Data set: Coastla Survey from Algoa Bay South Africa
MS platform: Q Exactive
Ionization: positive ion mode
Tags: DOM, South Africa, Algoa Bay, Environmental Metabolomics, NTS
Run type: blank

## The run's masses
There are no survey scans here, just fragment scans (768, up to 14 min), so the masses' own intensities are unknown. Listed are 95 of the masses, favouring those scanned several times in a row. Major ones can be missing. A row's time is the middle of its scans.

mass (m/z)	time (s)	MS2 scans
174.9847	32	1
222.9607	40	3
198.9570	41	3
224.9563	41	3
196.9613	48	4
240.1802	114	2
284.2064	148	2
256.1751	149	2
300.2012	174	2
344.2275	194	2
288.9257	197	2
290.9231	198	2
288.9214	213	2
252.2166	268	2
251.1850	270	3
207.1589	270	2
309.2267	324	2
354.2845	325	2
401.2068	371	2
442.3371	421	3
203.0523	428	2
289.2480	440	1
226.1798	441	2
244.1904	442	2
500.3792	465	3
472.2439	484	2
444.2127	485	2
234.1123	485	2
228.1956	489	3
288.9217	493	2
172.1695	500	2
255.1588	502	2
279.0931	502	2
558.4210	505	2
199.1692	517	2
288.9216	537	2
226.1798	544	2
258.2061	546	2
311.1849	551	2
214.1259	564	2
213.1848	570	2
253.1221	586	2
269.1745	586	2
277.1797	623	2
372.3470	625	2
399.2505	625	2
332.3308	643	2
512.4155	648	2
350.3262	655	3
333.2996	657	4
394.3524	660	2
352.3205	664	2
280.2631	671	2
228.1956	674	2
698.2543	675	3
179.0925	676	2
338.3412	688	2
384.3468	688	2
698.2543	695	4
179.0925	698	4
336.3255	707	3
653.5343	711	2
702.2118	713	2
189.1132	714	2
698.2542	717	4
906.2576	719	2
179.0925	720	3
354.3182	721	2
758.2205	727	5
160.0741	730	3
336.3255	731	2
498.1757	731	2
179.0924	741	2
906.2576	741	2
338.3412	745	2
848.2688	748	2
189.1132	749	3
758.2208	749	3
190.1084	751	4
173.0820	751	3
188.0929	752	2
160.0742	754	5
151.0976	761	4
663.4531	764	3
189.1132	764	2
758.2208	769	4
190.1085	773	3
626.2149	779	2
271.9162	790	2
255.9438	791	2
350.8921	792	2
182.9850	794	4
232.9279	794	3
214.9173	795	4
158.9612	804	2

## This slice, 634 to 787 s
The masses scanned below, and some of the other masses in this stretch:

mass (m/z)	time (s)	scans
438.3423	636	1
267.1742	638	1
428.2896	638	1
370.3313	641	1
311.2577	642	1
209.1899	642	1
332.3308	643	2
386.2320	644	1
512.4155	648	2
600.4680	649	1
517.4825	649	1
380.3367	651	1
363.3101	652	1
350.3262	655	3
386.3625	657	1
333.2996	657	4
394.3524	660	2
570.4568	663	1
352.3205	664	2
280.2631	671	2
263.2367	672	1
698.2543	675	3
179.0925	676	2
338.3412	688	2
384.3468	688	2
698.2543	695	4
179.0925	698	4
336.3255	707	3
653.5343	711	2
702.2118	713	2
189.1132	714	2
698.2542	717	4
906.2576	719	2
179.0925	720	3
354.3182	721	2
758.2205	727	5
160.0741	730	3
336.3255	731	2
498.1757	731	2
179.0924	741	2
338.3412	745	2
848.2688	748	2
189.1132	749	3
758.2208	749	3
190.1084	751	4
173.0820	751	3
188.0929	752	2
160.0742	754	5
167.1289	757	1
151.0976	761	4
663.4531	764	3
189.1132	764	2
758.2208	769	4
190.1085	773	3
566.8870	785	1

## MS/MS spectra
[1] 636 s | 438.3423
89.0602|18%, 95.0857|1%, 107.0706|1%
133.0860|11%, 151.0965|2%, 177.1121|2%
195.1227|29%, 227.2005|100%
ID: C22H48NO7+; most likely C22H44O7 as [M+NH4]+. No structure assigned.
Annotated peaks:
227.2005 C14H27O2+
195.1227 C8H19O5+
133.0860 C6H13O3+
89.0602 C4H9O2+
Possible structures for C22H44O7 [M+NH4]+ (probability):
44% CCCCCCCCCCCC(=O)OCCOCCOCCOCCOCCO
56% none of these

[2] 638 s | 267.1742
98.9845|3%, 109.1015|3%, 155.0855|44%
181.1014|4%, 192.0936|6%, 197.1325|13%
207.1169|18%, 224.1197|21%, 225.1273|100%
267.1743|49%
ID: The ion is C19H23O+.
Annotated peaks:
267.1743 precursor
225.1273 C16H17O+ loss of C3H6
224.1197 C16H16O+•
207.1169 C16H15+ loss of C3H8O
197.1325 C15H17+ loss of C4H6O
181.1014 C14H13+ loss of C5H10O
155.0855 C12H11+

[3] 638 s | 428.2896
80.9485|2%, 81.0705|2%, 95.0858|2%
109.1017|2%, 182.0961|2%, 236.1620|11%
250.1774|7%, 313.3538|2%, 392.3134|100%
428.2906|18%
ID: Tentative composition C22H44ClNNaO3+.
Annotated peaks:
428.2906 precursor
392.3134 C22H43NNaO3+ loss of HCl
250.1774 C13H25NNaO2+
236.1620 C12H23NNaO2+
Possible structures for C22H44ClNO3 [M+Na]+ (probability):
8% CCCCCCCCC(O)C(Cl)CCCCCCCCCC(=O)NCCO (in silico)
4% 2-(2-chloroethylamino)ethyl 12-hydroxyoctadecanoate, CCCCCCC(O)CCCCCCCCCCC(=O)OCCNCCCl
88% none of these

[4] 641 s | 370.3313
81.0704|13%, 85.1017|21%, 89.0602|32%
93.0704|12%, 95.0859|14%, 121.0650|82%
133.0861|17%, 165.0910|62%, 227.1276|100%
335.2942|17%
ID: Tentative composition C22H44NO3+.
Annotated peaks:
335.2942 C22H39O2+ loss of H2O + NH3
165.0910 C10H13O2+
121.0650 C8H9O+
95.0859 C7H11+
93.0704 C7H9+
85.1017 C6H13+
81.0704 C6H9+

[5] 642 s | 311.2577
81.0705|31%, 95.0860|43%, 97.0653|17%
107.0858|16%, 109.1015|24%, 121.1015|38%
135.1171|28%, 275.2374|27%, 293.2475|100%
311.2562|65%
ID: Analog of FA 20:2; mass difference +1.9793, +O -CH2. Formula C19H34O3, [M+H]+. The scaffold is a hypothesis.
Annotated peaks:
311.2562 precursor
293.2475 C19H33O2+ loss of H2O
275.2374 C19H31O+ loss of 2 H2O
135.1171 C10H15+
121.1015 C9H13+
109.1015 C8H13+
107.0858 C8H11+
97.0653 C6H9O+
95.0860 C7H11+
81.0705 C6H9+

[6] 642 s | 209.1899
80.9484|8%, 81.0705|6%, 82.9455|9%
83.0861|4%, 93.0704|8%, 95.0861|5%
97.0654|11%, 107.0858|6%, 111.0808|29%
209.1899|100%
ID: C14H25O+; most likely C14H24O as [M+H]+. No structure assigned.
Annotated peaks:
209.1899 precursor
111.0808 C7H11O+ loss of C7H14
107.0858 C8H11+
97.0654 C6H9O+
95.0861 C7H11+
93.0704 C7H9+
83.0861 C6H11+
81.0705 C6H9+

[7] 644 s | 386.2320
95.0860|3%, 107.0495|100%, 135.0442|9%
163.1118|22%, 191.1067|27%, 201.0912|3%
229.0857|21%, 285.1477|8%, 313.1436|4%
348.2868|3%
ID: C23H32NO4+; most likely C23H28O4 as [M+NH4]+. No structure assigned.
Annotated peaks:
229.0857 C14H13O3+
191.1067 C12H15O2+
163.1118 C11H15O+
135.0442 C8H7O2+
107.0495 C7H7O+
Possible structures for C23H28O4 [M+NH4]+ (probability):
12% CC(C)(C)c1cc(C=O)cc(Cc2cc(C=O)cc(C(C)(C)C)c2O)c1O
3% CC(C)(C)c1cc(Cc2ccc(OC=O)c(C(C)(C)C)c2)ccc1OC=O (in silico)
85% none of these

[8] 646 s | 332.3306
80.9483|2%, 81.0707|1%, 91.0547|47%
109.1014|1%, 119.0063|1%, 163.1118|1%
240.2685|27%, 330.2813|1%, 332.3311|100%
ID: The ion is C23H42N+. Likely class: Benzene and substituted derivatives.
Annotated peaks:
332.3311 precursor
240.2685 C16H34N+ loss of C7H8
91.0547 C7H7+

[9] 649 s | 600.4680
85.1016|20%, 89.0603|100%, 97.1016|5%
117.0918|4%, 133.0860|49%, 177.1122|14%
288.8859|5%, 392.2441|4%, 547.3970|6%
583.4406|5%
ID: Formula C30H62O10, ion [M+NH4]+. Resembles Polidocanol (CCCCCCCCCCCCOCCOCCOCCOCCOCCOCCOCCOCCOCCO) but not peak for peak; possibly an isomer. The spectrum does not place double bonds or branches.
Annotated peaks:
583.4406 C30H63O10+ loss of NH3
177.1122 C8H17O4+
133.0860 C6H13O3+
117.0918 C6H13O2+
89.0603 C4H9O2+
85.1016 C6H13+

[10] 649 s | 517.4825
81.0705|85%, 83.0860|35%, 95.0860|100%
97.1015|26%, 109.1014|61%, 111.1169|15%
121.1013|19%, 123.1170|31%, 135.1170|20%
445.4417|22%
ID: C31H65O5+; most likely C31H64O5 as [M+H]+. No structure assigned. Likely class: Fatty Acyls.
Annotated peaks:
445.4417 C31H57O+
135.1170 C10H15+
123.1170 C9H15+
121.1013 C9H13+
111.1169 C8H15+
109.1014 C8H13+
97.1015 C7H13+
95.0860 C7H11+
83.0860 C6H11+
81.0705 C6H9+

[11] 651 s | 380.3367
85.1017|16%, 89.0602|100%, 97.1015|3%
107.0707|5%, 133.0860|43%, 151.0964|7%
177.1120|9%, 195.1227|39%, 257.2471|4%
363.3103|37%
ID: [M+NH4]+ of C20H42O5; probably 3,6,9,12-Tetraoxatetracosan-1-ol, CCCCCCCCCCCCOCCOCCOCCOCCO or a near isomer. Likely class: Organooxygen compounds.
Annotated peaks:
363.3103 C20H43O5+ loss of NH3
195.1227 C8H19O5+
151.0964 C6H15O4+
107.0707 C4H11O3+
85.1017 C6H13+

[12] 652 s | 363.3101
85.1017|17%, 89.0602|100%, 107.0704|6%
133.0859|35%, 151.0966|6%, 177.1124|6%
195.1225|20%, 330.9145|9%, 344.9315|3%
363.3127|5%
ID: Appears at about the same time as scan 11, and the two masses fit one molecule, C20H42O5, as [M+NH4]+ there and [M+H]+ here. So this ion is probably C20H43O5+.
Annotated peaks:
363.3127 precursor
195.1225 C8H19O5+
151.0966 C6H15O4+
107.0704 C4H11O3+
85.1017 C6H13+

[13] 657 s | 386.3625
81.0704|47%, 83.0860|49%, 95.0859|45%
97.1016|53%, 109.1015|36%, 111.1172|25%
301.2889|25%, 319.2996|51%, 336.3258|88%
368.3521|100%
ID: C23H48NO3+; most likely C23H47NO3 as [M+H]+. No structure assigned. Likely class: Fatty Acyls.
Annotated peaks:
368.3521 C23H46NO2+ loss of H2O
336.3258 C22H42NO+
319.2996 C22H39O+
301.2889 C22H37+
111.1172 C8H15+
109.1015 C8H13+
97.1016 C7H13+
95.0859 C7H11+
83.0860 C6H11+
81.0704 C6H9+

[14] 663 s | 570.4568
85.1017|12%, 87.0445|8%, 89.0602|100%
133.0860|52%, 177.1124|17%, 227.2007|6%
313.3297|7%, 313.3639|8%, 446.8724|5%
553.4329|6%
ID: C29H64NO9+; most likely C29H60O9 as [M+NH4]+. No structure assigned. Likely class: Organooxygen compounds.
Annotated peaks:
553.4329 C29H61O9+ loss of NH3
227.2007 C14H27O2+
177.1124 C8H17O4+
133.0860 C6H13O3+
89.0602 C4H9O2+
87.0445 C4H7O2+
85.1017 C6H13+
Possible structures for C29H60O9 [M+NH4]+ (probability):
26% CCCCCCCCCCCC(C)OCCOCCOCCOCCOCCOCCOCCOCCO
14% CCCCCCCCCCCCCOCCOCCOCCOCCOCCOCCOCCOCCO
4% CCCCCCCCCCC(CC)OCCOCCOCCOCCOCCOCCOCCOCCO (in silico)
3% CCCCCCC(CCCCCC)OCCOCCOCCOCCOCCOCCOCCOCCO (in silico)
53% none of these

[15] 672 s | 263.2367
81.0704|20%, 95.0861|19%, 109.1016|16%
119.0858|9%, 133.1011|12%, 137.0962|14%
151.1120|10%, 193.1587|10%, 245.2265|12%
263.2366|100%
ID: The ion is C18H31O+.
Annotated peaks:
263.2366 precursor
245.2265 C18H29+ loss of H2O
193.1587 C13H21O+ loss of C5H10
151.1120 C10H15O+
137.0962 C9H13O+
133.1011 C10H13+
119.0858 C9H11+
109.1016 C8H13+
95.0861 C7H11+
81.0704 C6H9+

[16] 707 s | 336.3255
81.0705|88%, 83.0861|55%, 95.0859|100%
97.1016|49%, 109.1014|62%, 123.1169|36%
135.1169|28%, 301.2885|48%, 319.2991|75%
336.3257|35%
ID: The ion is C22H42NO+.
Annotated peaks:
336.3257 precursor
319.2991 C22H39O+ loss of NH3
301.2885 C22H37+ loss of H2O + NH3
135.1169 C10H15+
123.1169 C9H15+
109.1014 C8H13+
97.1016 C7H13+
95.0859 C7H11+
83.0861 C6H11+
81.0705 C6H9+

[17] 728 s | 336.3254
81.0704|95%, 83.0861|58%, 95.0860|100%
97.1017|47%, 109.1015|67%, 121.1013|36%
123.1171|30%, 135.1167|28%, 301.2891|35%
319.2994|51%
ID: The ion is C22H42NO+.
Annotated peaks:
319.2994 C22H39O+ loss of NH3
301.2891 C22H37+ loss of H2O + NH3
135.1167 C10H15+
123.1171 C9H15+
121.1013 C9H13+
109.1015 C8H13+
97.1017 C7H13+
95.0860 C7H11+
83.0861 C6H11+
81.0704 C6H9+

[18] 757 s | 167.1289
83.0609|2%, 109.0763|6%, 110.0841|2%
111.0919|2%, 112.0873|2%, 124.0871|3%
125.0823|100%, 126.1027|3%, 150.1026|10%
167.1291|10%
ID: C8H15N4+; most likely C8H14N4 as [M+H]+. No structure assigned.
Annotated peaks:
167.1291 precursor
150.1026 C8H12N3+ loss of NH3
125.0823 C5H9N4+ loss of C3H6
109.0763 C6H9N2+ loss of C2H6N2

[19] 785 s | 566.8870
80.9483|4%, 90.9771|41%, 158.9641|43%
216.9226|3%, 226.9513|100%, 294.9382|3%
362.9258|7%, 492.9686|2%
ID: Likely salt cluster ion.

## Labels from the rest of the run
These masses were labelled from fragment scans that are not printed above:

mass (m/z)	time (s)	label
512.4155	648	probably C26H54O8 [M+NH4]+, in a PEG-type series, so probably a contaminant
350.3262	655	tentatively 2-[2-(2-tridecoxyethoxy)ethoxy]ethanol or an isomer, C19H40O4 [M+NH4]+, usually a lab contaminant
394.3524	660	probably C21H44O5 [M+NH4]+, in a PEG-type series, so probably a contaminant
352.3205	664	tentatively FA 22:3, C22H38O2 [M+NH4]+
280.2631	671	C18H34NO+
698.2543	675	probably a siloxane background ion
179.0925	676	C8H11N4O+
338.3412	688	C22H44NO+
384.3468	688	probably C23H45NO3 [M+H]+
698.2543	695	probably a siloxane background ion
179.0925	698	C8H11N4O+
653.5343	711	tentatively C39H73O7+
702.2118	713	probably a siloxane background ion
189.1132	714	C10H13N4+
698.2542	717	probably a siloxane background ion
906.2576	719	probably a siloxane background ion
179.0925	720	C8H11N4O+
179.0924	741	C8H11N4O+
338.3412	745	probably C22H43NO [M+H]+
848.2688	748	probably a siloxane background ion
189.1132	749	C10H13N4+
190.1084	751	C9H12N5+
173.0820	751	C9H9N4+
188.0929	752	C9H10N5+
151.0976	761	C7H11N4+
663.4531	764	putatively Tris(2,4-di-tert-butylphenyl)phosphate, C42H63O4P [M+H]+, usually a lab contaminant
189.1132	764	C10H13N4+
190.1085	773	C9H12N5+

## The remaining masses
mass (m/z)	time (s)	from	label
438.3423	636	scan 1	probably C22H44O7 [M+NH4]+
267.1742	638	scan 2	C19H23O+
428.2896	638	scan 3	tentatively C22H44ClNNaO3+
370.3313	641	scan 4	tentatively C22H44NO3+
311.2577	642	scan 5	probably C19H34O3 [M+H]+
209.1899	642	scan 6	probably C14H24O [M+H]+
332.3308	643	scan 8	C23H42N+
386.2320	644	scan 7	probably C23H28O4 [M+NH4]+
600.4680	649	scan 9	tentatively Polidocanol or an isomer, C30H62O10 [M+NH4]+, usually a lab contaminant
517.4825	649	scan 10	probably C31H64O5 [M+H]+
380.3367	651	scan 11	likely 3,6,9,12-Tetraoxatetracosan-1-ol or an isomer, C20H42O5 [M+NH4]+, usually a lab contaminant
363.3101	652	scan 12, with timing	probably [M+H]+ of the molecule that gives 380.3367 (likely 3,6,9,12-Tetraoxatetracosan-1-ol or an isomer), usually a lab contaminant
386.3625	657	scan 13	probably C23H47NO3 [M+H]+
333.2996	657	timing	probably [M+H]+ of the molecule that gives 350.3262 (tentatively 2-[2-(2-tridecoxyethoxy)ethoxy]ethanol or an isomer), usually a lab contaminant
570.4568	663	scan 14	probably C29H60O9 [M+NH4]+, in a PEG-type series, so probably a contaminant
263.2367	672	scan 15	C18H31O+
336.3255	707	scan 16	C22H42NO+
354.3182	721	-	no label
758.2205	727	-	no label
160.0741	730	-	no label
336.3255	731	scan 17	C22H42NO+
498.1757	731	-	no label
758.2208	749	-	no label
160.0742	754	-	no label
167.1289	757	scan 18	probably C8H14N4 [M+H]+
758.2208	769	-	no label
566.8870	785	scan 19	probably a salt cluster ion

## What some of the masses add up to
- At 651 s, 2 masses probably come from one molecule, likely 3,6,9,12-Tetraoxatetracosan-1-ol or an isomer (C20H42O5), usually a lab contaminant: 380.3367 [M+NH4]+ and 363.3101 [M+H]+.
- At 655 s, 2 masses probably come from one molecule, tentatively 2-[2-(2-tridecoxyethoxy)ethoxy]ethanol or an isomer (C19H40O4), usually a lab contaminant: 350.3262 [M+NH4]+ and 333.2996 [M+H]+.